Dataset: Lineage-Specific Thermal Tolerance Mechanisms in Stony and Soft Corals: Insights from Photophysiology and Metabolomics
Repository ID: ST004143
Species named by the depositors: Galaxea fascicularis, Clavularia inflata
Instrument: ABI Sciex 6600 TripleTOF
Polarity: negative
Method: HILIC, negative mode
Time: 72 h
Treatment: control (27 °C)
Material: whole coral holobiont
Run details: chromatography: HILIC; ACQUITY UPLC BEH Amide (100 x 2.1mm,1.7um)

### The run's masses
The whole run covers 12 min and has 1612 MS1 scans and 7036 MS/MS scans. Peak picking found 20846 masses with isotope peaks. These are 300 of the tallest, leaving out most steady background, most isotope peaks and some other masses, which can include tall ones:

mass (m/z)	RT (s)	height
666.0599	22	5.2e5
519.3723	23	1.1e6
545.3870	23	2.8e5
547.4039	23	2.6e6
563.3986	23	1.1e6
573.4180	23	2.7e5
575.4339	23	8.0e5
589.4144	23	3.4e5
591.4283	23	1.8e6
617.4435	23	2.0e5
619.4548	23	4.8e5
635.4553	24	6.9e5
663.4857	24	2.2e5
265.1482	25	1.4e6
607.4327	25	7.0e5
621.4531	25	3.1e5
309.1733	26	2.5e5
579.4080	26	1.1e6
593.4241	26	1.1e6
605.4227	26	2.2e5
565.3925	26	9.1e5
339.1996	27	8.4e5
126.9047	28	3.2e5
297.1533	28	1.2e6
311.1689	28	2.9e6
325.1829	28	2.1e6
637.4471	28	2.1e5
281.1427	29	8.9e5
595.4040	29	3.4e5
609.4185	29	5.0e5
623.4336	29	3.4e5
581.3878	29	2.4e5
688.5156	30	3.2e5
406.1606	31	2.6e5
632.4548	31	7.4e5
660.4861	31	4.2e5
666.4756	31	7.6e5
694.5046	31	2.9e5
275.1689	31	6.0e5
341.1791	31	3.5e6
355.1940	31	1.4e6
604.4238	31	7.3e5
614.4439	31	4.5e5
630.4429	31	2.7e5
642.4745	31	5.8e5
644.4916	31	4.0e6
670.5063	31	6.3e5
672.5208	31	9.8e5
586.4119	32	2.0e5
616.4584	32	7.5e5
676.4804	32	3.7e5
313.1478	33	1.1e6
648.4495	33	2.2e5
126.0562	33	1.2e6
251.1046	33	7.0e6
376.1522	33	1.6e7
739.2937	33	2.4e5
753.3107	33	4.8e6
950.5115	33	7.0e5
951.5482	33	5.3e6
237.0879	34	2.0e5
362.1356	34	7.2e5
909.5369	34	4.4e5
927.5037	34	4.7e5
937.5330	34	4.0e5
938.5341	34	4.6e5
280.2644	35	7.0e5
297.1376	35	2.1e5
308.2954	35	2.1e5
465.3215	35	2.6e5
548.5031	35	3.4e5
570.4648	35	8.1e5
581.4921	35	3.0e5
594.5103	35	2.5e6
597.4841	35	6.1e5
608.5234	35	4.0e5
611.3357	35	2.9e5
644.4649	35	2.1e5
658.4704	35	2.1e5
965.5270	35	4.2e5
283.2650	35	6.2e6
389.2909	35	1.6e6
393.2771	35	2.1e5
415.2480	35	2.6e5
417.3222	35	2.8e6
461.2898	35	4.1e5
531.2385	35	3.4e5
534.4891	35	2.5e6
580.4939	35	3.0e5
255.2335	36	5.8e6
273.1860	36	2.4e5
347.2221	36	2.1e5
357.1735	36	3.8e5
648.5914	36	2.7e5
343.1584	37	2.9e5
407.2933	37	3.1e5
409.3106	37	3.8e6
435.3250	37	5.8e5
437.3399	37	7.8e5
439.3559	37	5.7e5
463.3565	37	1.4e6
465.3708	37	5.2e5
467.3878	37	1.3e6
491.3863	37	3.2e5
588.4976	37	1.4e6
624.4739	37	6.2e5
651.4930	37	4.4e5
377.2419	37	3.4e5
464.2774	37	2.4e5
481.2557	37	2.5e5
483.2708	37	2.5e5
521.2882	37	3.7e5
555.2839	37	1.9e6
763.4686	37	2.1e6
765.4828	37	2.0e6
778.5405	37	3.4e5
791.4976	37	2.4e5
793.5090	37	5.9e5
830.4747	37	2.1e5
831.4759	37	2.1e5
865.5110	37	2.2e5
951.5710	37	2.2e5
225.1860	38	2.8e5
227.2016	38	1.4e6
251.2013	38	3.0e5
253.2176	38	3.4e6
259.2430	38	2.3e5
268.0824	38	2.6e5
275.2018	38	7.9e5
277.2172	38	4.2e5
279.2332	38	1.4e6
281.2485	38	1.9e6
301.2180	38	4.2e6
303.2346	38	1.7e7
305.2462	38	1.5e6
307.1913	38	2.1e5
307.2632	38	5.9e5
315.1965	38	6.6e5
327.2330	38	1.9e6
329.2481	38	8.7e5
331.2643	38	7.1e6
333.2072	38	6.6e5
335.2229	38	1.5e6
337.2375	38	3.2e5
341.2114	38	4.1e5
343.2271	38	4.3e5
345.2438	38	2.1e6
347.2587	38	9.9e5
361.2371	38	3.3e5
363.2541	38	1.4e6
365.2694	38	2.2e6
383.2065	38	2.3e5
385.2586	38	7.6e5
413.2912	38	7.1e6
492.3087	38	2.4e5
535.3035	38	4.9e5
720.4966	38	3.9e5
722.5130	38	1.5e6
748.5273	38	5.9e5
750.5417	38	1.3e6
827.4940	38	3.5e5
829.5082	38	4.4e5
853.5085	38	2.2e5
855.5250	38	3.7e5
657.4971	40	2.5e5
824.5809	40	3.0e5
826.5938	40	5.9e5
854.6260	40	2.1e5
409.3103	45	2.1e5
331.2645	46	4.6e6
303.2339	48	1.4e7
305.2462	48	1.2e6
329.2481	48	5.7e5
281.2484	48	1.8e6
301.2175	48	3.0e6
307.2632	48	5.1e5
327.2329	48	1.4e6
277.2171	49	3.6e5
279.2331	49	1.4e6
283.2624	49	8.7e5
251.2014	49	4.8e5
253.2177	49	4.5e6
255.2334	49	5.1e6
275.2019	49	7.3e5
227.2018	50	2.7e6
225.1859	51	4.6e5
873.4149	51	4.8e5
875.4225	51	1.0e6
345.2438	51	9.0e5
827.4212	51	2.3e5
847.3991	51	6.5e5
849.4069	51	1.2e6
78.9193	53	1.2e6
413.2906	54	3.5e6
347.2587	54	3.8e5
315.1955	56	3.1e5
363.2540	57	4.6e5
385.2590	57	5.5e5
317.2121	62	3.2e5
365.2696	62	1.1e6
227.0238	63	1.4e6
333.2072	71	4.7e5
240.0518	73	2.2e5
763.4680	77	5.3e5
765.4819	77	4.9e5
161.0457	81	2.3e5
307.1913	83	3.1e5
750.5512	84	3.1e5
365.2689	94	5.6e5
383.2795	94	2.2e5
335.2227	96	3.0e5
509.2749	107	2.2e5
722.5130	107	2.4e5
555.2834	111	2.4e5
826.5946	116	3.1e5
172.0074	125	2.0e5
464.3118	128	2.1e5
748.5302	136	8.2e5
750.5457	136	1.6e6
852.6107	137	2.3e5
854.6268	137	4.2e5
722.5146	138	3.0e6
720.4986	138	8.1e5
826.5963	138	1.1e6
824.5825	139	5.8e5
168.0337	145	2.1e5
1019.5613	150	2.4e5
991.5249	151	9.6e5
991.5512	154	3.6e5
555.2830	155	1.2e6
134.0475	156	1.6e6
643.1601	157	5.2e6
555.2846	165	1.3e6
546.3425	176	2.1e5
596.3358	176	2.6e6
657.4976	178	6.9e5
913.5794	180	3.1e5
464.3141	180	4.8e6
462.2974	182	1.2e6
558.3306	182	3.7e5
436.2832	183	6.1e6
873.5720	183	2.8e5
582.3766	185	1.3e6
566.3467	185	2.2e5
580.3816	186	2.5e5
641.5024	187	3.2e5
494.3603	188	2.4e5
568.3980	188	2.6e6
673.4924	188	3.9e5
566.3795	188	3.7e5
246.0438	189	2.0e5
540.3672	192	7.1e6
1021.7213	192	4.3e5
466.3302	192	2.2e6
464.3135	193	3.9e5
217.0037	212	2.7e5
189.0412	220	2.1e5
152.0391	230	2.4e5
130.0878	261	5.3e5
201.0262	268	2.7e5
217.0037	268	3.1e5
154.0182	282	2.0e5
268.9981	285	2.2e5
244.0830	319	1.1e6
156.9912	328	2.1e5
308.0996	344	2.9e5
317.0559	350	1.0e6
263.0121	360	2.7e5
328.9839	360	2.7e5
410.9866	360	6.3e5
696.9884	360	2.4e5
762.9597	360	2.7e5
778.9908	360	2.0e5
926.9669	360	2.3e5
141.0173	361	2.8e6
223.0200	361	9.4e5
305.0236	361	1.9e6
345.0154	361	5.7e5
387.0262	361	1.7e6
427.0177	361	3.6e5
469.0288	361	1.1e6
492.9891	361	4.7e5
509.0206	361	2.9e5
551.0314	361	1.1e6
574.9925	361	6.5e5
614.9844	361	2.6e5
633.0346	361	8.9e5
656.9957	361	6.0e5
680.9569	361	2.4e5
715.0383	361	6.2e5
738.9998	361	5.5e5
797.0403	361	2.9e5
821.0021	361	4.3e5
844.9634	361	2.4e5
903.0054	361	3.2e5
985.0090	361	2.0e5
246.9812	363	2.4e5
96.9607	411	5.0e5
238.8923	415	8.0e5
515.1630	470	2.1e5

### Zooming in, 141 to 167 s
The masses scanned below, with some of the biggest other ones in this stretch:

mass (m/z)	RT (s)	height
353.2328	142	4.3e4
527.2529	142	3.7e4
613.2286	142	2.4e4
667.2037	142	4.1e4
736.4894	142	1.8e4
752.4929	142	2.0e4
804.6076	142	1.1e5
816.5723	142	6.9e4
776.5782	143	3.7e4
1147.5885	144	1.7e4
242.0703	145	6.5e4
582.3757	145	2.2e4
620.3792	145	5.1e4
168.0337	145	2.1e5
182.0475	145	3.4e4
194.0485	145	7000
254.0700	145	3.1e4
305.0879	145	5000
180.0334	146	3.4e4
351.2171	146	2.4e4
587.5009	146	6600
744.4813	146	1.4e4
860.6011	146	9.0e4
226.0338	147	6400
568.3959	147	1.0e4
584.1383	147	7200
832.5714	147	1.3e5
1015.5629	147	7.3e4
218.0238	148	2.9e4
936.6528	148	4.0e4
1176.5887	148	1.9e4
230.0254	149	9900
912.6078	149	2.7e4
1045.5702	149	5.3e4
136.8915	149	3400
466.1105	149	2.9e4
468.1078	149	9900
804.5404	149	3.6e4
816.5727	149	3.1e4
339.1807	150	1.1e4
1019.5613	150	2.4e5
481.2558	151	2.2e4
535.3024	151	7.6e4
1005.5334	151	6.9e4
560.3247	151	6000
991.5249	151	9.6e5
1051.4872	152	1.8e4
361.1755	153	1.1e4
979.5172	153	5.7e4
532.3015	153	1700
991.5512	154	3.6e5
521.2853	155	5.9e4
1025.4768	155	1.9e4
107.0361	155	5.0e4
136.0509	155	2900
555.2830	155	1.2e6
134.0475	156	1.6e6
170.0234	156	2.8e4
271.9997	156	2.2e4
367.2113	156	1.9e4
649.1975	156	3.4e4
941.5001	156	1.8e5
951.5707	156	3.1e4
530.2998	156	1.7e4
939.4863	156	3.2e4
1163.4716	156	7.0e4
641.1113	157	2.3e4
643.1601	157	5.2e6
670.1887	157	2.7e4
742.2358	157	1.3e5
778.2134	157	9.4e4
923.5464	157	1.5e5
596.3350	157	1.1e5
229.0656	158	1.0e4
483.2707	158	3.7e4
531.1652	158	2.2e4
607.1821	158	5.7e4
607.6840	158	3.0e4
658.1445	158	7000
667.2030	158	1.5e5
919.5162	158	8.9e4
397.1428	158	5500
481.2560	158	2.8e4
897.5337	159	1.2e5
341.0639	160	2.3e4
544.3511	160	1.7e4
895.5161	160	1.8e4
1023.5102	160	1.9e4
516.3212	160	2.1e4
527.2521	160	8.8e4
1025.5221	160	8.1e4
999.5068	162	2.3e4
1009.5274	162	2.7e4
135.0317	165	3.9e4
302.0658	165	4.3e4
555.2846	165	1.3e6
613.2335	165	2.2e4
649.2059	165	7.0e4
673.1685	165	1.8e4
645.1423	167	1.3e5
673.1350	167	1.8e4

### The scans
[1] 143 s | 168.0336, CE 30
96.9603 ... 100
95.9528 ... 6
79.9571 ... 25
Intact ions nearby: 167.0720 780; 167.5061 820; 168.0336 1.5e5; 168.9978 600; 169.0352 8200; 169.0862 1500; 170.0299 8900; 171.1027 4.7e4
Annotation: Likely formula C4H11NO4S ([M-H]-, ion C4H10NO4S-). (p = 1.00). Class: Organic sulfuric acids and derivatives.
Peak assignments:
  96.9603 HO4S-
Candidates for C4H11NO4S [M-H]-, with the chance of each:
  [2-(dimethylamino)ethoxy]sulfonic acid, CN(C)CCOS(=O)(=O)O (18%)
  2-(ethylamino)ethyl hydrogen sulfate, CCNCCOS(=O)(=O)O (7%)
  (2-amino-2-methylpropyl) hydrogen sulfate, CC(C)(N)COS(=O)(=O)O (3%)
  something else (72%)

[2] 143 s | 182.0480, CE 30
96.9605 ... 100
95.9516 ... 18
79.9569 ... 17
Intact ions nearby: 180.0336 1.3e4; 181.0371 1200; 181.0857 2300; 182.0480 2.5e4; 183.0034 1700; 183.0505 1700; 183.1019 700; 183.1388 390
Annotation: Best ion formula, uncertain: C5H12NO4S-. (p = 0.68).
Peak assignments:
  96.9605 HO4S-

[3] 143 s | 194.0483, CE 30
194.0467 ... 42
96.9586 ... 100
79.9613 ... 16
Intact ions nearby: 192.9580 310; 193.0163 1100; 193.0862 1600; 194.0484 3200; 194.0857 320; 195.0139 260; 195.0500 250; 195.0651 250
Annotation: Best ion formula, uncertain: C6H12NO4S-. A better scan would help confirm this.

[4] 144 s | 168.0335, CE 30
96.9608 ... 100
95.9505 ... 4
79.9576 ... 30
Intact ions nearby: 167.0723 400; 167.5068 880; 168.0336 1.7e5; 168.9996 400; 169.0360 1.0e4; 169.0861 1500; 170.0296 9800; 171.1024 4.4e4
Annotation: Likely formula C4H11NO4S ([M-H]-, ion C4H10NO4S-). (p = 1.00). Class: Organic sulfuric acids and derivatives.
Peak assignments:
  96.9608 HO4S-
Candidates for C4H11NO4S [M-H]-, with the chance of each:
  [2-(dimethylamino)ethoxy]sulfonic acid, CN(C)CCOS(=O)(=O)O (18%)
  2-(ethylamino)ethyl hydrogen sulfate, CCNCCOS(=O)(=O)O (7%)
  (2-amino-2-methylpropyl) hydrogen sulfate, CC(C)(N)COS(=O)(=O)O (3%)
  something else (72%)

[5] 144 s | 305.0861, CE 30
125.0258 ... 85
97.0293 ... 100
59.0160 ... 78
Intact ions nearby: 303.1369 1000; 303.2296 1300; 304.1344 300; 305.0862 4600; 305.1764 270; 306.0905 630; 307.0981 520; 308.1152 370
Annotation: Best ion formula, uncertain: C12H17O9-. A better scan would help confirm this.

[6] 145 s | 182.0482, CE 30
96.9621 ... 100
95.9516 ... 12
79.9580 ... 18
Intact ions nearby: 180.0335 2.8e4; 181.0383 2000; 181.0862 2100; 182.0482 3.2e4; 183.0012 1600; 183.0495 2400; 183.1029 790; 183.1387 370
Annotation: Best ion formula, uncertain: C5H12NO4S-. Some main peaks are unassigned, so the spectrum may be mixed.

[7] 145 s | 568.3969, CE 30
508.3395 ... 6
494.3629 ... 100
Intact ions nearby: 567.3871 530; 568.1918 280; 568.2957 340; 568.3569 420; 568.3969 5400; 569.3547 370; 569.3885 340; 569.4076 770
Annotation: Likely formula C26H56NO6P ([M+CH3COO]-, ion C28H59NO8P-). A better scan would help confirm this. (p = 0.76).
Peak assignments:
  508.3395 C25H51NO7P-
  494.3629 C25H53NO6P-

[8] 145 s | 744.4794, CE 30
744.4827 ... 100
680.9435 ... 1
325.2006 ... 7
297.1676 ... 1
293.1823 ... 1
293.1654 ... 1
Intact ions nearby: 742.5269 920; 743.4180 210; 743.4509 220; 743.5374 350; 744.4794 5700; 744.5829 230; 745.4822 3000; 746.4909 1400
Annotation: Best ion formula, uncertain: C39H71NO10P-. A better scan would help confirm this. (p = 0.84).
Peak assignments:
  744.4827 C39H71NO10P- precursor
  325.2006 C18H29O5-
Candidates for C39H72NO10P [M-H]-, with the chance of each:
  CCCCCCCCCCCCCCC=COC(COC(=O)CC=CCC1C(O)CC(O)C1C=CC(O)CCCCC)COP(=O)(O)OCCN (27%)
  CCCCCCCCCCCCCCC=COCC(COP(=O)(O)OCCN)OC(=O)CC=CCC1C(O)CC(O)C1C=CC(O)CCCCC (6%)
  something else (67%)

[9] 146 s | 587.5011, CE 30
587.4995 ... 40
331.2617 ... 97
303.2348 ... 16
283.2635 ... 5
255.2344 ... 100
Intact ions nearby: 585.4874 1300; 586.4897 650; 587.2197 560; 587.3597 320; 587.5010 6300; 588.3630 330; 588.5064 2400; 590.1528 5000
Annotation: Best ion formula, uncertain: C38H67O4-. A better scan would help confirm this.

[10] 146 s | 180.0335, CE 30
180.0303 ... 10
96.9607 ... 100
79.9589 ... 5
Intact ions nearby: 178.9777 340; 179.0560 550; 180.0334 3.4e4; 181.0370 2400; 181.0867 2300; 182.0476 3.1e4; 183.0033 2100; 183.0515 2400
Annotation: Best ion formula, uncertain: C5H10NO4S-. A better scan would help confirm this. (p = 0.70).
Peak assignments:
  96.9607 HO4S-

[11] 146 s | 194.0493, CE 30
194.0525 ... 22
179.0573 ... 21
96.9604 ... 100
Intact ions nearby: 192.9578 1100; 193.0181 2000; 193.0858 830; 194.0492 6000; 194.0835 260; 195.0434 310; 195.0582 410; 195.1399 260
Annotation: Best ion formula, uncertain: C6H12NO4S-. A better scan would help confirm this. (p = 0.70).
Peak assignments:
  96.9604 HO4S-

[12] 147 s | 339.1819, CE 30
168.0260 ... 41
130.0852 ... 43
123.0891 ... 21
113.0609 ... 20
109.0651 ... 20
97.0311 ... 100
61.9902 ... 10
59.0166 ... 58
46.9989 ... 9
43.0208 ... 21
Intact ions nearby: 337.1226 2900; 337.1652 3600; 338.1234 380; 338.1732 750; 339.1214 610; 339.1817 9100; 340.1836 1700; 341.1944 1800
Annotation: Best ion formula, uncertain: C18H27O6-. Some main peaks are unassigned, so the spectrum may be mixed.

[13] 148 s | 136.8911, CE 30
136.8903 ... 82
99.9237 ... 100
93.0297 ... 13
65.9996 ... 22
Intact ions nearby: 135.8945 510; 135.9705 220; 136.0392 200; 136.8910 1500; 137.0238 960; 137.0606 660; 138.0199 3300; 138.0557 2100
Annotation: Likely inorganic or metal-containing ion. A better scan would help confirm this. (p = 0.78) The spectrum may be mixed.

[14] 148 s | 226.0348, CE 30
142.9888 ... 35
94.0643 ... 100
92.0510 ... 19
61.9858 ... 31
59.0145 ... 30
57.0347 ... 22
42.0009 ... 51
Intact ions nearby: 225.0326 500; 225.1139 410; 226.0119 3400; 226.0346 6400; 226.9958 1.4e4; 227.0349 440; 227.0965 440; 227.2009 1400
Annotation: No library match. Formula: undetermined. Small ions: 92.0510 C6H6N-, 59.0145 C2H3O2-, 57.0347 C3H5O-.

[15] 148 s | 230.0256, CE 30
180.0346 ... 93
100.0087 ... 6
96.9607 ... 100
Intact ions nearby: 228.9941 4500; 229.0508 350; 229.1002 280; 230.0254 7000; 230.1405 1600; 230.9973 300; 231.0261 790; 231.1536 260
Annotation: Best ion formula, uncertain: C6H13ClNO4S-. Another ion of the same compound would help confirm this. (p = 0.61).
Peak assignments:
  96.9607 HO4S-

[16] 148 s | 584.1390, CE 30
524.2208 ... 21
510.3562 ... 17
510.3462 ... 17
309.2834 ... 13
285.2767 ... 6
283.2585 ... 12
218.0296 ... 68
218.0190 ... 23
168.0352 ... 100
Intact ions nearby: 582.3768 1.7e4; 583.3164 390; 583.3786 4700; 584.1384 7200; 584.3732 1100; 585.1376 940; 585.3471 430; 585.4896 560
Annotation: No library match. Tentative formulas, best first: C21H31NO16P-, score 0.08.

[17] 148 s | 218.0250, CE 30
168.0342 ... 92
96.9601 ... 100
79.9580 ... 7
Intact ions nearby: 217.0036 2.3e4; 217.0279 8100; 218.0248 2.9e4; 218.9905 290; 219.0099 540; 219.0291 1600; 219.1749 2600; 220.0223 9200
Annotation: Best ion formula, uncertain: C5H13ClNO4S-. Another ion of the same compound would help confirm this. (p = 0.55).
Peak assignments:
  168.0342 C4H10NO4S-
  96.9601 HO4S-

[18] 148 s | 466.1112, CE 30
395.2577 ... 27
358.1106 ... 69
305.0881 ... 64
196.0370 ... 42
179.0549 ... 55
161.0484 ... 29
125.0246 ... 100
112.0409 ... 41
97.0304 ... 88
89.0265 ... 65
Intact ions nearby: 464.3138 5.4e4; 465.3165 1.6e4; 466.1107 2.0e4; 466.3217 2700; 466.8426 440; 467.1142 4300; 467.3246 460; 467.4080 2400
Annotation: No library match. Formula: undetermined. Small ions: 125.0246 C6H5O3-, 112.0409 C5H6NO2-.

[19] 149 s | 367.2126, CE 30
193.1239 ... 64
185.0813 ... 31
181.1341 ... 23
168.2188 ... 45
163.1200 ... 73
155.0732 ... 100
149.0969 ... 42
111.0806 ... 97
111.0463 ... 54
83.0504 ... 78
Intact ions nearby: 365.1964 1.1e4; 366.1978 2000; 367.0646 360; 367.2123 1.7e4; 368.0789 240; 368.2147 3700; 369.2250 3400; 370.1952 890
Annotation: Best ion formula, uncertain: C20H31O6-. (p = 0.75).
Peak assignments:
  193.1239 C12H17O2-
  185.0813 C9H13O4-
  149.0969 C10H13O-
  111.0806 C7H11O-
  83.0504 C5H7O-
Candidates for C20H32O6 [M-H]-, with the chance of each:
  Grayanol B, C=C1C(O)CC(O)C(C)(C)C(=O)C(O)CC23CC(C)(O)C(CCC12)C3O (14%)
  CCCCCC(O)C=CC1OC2OCC(O2)C1CC=CCCCC(=O)O (9%)
  something else (77%)

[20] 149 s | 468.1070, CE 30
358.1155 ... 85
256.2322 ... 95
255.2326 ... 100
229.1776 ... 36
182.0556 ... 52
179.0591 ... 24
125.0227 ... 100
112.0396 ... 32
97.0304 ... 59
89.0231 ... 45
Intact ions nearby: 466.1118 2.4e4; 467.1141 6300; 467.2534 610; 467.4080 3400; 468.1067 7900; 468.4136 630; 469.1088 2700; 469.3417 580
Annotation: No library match. Formula: undetermined. Small ions: 112.0396 C5H6NO2-, 97.0304 C5H5O2-.

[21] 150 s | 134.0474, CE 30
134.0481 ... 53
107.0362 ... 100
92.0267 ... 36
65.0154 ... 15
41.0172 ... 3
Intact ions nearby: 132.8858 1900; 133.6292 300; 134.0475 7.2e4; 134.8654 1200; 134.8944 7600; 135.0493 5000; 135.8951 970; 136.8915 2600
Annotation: C5H5N5, seen as [M-H]-. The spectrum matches Adenine, Nc1ncnc2nc[nH]c12 (MSI level 2).
Peak assignments:
  134.0481 C5H4N5- precursor
  107.0362 C4H3N4-
  65.0154 C3HN2-

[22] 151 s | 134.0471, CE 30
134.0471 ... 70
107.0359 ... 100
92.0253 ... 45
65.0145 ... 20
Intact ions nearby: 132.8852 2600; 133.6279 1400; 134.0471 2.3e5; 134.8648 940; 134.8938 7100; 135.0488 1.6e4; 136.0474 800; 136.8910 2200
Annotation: [M-H]-, C5H5N5, Nc1ncnc2nc[nH]c12, Adenine [level 2]. Compound class: Organoheterocyclic compounds > Imidazopyrimidines.
Peak assignments:
  134.0471 C5H4N5- precursor
  107.0359 C4H3N4-
  92.0253 C4H2N3-
  65.0145 C3HN2-

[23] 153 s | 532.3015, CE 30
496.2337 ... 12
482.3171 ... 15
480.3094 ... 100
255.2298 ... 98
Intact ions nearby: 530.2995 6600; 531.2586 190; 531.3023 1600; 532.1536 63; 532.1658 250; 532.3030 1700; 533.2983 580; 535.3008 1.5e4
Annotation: Best ion formula, uncertain: C24H50ClNO7P-. The selected precursor is its M+2 isotope peak.

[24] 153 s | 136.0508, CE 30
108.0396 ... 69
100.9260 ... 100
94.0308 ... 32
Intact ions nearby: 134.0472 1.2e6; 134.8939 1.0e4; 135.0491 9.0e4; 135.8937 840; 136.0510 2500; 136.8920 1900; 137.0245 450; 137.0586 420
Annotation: Best ion formula, uncertain: C6H6N3O-. A better scan would help confirm this. Some main peaks are unassigned, so the spectrum may be mixed.

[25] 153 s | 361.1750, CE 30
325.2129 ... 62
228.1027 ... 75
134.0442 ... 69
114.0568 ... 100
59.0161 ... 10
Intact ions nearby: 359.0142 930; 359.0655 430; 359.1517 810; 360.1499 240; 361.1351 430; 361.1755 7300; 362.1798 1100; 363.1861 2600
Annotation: Best ion formula, uncertain: C19H25N2O5-. A better scan would help confirm this. (p = 0.72).
Peak assignments:
  228.1027 C14H14NO2-
  114.0568 C5H8NO2-

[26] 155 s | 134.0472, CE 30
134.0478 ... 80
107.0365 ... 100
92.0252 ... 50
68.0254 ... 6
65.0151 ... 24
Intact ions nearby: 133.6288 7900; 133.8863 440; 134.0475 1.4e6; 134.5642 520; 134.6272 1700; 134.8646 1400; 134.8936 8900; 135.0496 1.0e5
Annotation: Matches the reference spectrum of Adenine. Formula C5H5N5, ion [M-H]-, structure Nc1ncnc2nc[nH]c12.
Peak assignments:
  134.0478 C5H4N5- precursor
  107.0365 C4H3N4-
  92.0252 C4H2N3-
  65.0151 C3HN2-

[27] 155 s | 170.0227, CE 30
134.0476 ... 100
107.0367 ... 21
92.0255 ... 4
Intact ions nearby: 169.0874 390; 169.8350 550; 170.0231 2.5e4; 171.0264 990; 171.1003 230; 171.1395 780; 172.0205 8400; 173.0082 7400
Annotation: Elutes with scan 21, and together they fit one molecule, C5H5N5, as [M-H]- there and [M+Cl]- here. [M+Cl]- of C5H5N5; best candidate, uncertain: Adenine, Nc1nc[nH]c2ncnc1-2. (p = 0.52).
Peak assignments:
  134.0476 C5H4N5-
  107.0367 C4H3N4-
  92.0255 C4H2N3-
Candidates, with the chance of each:
  Adenine, Nc1nc[nH]c2ncnc1-2 as [M+Cl]- (52%)
  6-chloro-6,7-dihydro-3H-purin-2-amine, NC1=NC(Cl)c2[nH]cnc2N1 as [M-H]- (12%)
  2-Aminopurine, Nc1ncc2[nH]cnc2n1 as [M+Cl]- (7%)
  something else (29%)

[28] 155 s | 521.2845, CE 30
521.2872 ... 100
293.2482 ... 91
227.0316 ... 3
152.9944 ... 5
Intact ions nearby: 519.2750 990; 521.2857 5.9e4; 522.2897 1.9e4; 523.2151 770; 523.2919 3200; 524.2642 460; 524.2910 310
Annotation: Likely formula C25H47O9P ([M-H]-, ion C25H46O9P-). (p = 0.99). Class: Glycerophospholipids.
Peak assignments:
  521.2872 C25H46O9P- precursor
  293.2482 C19H33O2-

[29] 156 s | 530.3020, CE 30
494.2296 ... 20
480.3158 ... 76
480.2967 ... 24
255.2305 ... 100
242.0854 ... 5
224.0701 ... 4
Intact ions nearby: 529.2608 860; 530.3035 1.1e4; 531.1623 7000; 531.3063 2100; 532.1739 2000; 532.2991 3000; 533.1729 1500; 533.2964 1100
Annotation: Best ion formula, uncertain: C24H50ClNO7P-. A better scan would help confirm this.

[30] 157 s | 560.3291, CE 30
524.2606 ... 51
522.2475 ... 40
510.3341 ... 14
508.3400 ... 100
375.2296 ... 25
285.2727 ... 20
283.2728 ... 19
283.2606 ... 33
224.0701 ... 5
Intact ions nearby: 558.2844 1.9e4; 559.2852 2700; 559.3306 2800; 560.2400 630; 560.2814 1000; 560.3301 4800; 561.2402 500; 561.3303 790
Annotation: Best ion formula, uncertain: C26H54ClNO7P-. The selected precursor is its M+2 isotope peak.

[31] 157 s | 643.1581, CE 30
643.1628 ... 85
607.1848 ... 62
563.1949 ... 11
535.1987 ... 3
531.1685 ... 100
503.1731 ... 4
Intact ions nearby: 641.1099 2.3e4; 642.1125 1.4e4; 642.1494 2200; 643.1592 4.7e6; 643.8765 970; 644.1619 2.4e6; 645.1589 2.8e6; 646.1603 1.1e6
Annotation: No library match. Tentative formulas, best first: C32H32ClO12-, score 0.13.

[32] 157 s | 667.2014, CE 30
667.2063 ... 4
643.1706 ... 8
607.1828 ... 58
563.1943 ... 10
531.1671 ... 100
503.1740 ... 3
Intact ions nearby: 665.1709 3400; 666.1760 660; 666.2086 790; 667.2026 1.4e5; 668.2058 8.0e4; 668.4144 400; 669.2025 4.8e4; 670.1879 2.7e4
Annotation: Best ion formula, uncertain: C34H35O14-. (p = 0.57).
Peak assignments:
  667.2063 C34H35O14- precursor
  607.1828 C32H31O12-
  563.1943 C31H31O10-
  531.1671 C30H27O9-

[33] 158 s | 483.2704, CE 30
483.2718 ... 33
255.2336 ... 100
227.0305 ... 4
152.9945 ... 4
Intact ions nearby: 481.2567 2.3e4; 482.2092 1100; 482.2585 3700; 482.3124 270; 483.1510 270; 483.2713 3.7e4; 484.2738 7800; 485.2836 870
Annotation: A weak lead: LPG 16:0, C22H45O9P, [M-H]-. (p = 0.65).
Peak assignments:
  483.2718 C22H44O9P- precursor
  255.2336 C16H31O2-

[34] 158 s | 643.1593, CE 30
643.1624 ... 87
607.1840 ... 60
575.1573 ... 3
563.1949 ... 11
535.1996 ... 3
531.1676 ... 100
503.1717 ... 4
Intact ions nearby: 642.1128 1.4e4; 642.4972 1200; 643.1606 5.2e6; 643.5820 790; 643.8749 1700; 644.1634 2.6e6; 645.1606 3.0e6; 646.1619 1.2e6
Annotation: Appears at about the same time as scan 32, and together they fit one molecule, C32H32O12, as [M+CH3COO]- there and [M+Cl]- here. Going by this scan only: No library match. Formula: undetermined. Losses from the precursor: HCl to 607.1840, HPO3 to 563.1949.

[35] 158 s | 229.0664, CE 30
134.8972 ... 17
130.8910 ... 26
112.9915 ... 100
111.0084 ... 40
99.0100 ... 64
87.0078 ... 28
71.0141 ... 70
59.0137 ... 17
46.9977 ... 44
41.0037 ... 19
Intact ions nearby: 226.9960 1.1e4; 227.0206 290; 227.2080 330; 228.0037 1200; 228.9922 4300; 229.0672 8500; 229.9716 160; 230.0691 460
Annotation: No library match. Formula: undetermined. Small ions: 111.0084 C5H3O3-, 71.0141 C3H3O2-, 59.0137 C2H3O2-, 41.0037 C2HO-.

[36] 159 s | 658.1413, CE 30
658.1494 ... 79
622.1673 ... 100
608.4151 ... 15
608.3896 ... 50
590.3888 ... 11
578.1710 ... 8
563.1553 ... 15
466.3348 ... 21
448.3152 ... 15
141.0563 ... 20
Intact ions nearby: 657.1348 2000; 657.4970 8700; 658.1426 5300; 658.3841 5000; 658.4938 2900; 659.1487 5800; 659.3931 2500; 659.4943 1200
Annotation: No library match. Formula: undetermined. Losses from the precursor: HCl to 622.1673. Small ions: 141.0563 C7H9O3-. The spectrum may be mixed.

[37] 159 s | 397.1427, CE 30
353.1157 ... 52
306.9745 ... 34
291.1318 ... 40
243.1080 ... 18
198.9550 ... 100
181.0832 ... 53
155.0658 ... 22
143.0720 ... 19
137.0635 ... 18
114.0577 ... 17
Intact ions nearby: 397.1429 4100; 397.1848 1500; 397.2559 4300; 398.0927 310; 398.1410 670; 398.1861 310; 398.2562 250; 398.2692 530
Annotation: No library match. Formula: undetermined. Small ions: 143.0720 C7H11O3-. The spectrum may be mixed.

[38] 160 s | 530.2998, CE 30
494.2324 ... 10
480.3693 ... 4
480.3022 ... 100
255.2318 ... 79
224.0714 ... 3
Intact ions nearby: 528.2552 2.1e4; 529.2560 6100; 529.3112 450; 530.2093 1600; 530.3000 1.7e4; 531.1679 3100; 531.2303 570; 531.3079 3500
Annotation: Ion formula C24H50ClNO7P-; adduct and structure open.

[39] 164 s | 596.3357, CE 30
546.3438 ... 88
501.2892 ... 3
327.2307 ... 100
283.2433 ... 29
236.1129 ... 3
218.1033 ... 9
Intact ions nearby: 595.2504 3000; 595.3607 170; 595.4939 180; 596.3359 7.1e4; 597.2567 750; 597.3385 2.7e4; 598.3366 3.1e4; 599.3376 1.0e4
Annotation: Best ion formula, uncertain: C32H51ClNO7-. (p = 0.46).
Peak assignments:
  546.3438 C31H48NO7-
  283.2433 C21H31-
  218.1033 C9H16NO5-

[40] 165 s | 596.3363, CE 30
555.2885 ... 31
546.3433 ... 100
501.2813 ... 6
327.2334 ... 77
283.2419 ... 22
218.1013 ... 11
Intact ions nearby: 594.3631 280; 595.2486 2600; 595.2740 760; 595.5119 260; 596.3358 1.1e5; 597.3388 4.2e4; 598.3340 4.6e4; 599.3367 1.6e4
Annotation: [M+Cl]- of C32H51NO7; a weak lead is LDGCC 22:6, CCC=CCC=CCC=CCC=CCC=CCC=CCCC(=O)OCC(O)COC(OCC[N+](C)(C)C)C(=O)[O-] or something close to it. (p = 0.51).
Peak assignments:
  546.3433 C31H48NO7-
  327.2334 C22H31O2-
  283.2419 C21H31-

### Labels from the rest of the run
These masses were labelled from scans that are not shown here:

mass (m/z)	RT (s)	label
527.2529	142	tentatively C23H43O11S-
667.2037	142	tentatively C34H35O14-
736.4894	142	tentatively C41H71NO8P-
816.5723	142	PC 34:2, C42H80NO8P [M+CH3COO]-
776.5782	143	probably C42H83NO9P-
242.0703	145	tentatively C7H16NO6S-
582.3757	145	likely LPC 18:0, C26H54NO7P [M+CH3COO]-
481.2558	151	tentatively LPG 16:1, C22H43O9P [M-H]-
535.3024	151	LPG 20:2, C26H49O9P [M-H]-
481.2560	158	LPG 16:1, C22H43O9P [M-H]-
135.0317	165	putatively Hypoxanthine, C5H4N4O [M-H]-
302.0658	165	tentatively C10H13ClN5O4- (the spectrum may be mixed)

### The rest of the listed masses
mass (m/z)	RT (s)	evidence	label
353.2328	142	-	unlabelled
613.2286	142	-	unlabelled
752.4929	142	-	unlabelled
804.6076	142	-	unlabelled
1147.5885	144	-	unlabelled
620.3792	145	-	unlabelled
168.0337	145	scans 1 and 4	probably C4H11NO4S [M-H]-
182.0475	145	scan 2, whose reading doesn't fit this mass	unlabelled
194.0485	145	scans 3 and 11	tentatively C6H12NO4S-
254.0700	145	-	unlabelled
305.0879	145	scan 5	tentatively C12H17O9-
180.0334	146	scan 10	tentatively C5H10NO4S-
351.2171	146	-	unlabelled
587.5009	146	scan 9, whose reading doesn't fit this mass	unlabelled
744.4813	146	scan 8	tentatively C39H71NO10P-
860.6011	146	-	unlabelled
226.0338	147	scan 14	unlabelled
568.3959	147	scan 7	probably C26H56NO6P [M+CH3COO]-
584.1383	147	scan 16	unlabelled
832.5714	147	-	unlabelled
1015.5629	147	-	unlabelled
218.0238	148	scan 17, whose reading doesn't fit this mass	unlabelled
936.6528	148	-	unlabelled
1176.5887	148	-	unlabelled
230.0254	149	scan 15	tentatively C6H13ClNO4S-
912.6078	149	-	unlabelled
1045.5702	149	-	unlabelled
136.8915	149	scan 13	probably an inorganic or metal-containing ion
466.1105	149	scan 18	unlabelled
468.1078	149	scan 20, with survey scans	probably an isotope peak of 466.1105
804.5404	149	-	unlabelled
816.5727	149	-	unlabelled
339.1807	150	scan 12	tentatively C18H27O6- (the spectrum may be mixed)
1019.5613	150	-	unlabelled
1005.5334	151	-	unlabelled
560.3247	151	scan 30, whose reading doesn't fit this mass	unlabelled
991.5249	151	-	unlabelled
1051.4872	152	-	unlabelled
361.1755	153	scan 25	tentatively C19H25N2O5-
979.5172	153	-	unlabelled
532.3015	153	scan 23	perhaps an isotope peak of C24H50ClNO7P-
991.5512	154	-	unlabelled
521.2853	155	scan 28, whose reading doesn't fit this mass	unlabelled
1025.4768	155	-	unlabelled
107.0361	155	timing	probably an in-source fragment of the molecule that gives 134.0475 (putatively Adenine)
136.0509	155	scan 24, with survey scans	probably an isotope peak of 134.0475, and not the ion that its scan alone suggests
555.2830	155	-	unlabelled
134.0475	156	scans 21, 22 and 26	putatively Adenine, C5H5N5 [M-H]-
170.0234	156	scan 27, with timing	probably [M+Cl]- of the molecule that gives 134.0475 (putatively Adenine)
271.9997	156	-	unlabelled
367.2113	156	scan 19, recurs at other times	tentatively C20H31O6- (perhaps background, or a peak's tail)
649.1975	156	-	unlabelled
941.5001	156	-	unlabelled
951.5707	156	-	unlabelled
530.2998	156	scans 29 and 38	tentatively C24H50ClNO7P-
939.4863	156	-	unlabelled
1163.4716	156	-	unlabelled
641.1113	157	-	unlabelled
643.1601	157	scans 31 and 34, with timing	probably [M+Cl]- of the molecule that gives 667.2030 (tentatively C32H32O12)
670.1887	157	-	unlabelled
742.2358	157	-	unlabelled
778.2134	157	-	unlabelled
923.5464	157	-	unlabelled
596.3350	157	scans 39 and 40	tentatively LDGCC 22:6 or an isomer, C32H51NO7 [M+Cl]-
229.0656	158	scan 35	unlabelled
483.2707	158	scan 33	tentatively LPG 16:0, C22H45O9P [M-H]-
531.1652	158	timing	probably an in-source fragment of the molecule that gives 667.2030 (tentatively C32H32O12)
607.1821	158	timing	probably [M-H]- of the molecule that gives 667.2030 (tentatively C32H32O12)
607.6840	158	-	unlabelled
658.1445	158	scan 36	unlabelled
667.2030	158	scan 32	tentatively C34H35O14-, which with 607.1821, 643.1601 and 531.1652 fits [M+CH3COO]- of C32H32O12
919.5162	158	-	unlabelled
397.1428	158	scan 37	unlabelled
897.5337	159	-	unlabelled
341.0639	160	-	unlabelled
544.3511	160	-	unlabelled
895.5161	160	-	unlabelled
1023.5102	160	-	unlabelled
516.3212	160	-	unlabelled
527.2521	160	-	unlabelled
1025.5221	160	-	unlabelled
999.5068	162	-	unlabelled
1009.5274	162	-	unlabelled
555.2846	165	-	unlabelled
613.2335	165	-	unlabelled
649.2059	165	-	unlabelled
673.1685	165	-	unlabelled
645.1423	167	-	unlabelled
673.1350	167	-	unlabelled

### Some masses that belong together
- At 156 s, 3 masses probably come from one molecule, putatively Adenine (C5H5N5): 134.0475 [M-H]-, 170.0234 [M+Cl]- and 107.0361 fragment.
- At 158 s, 4 masses probably come from one molecule, C32H32O12: 667.2030 [M+CH3COO]-, 607.1821 [M-H]-, 643.1601 [M+Cl]- and 531.1652 fragment.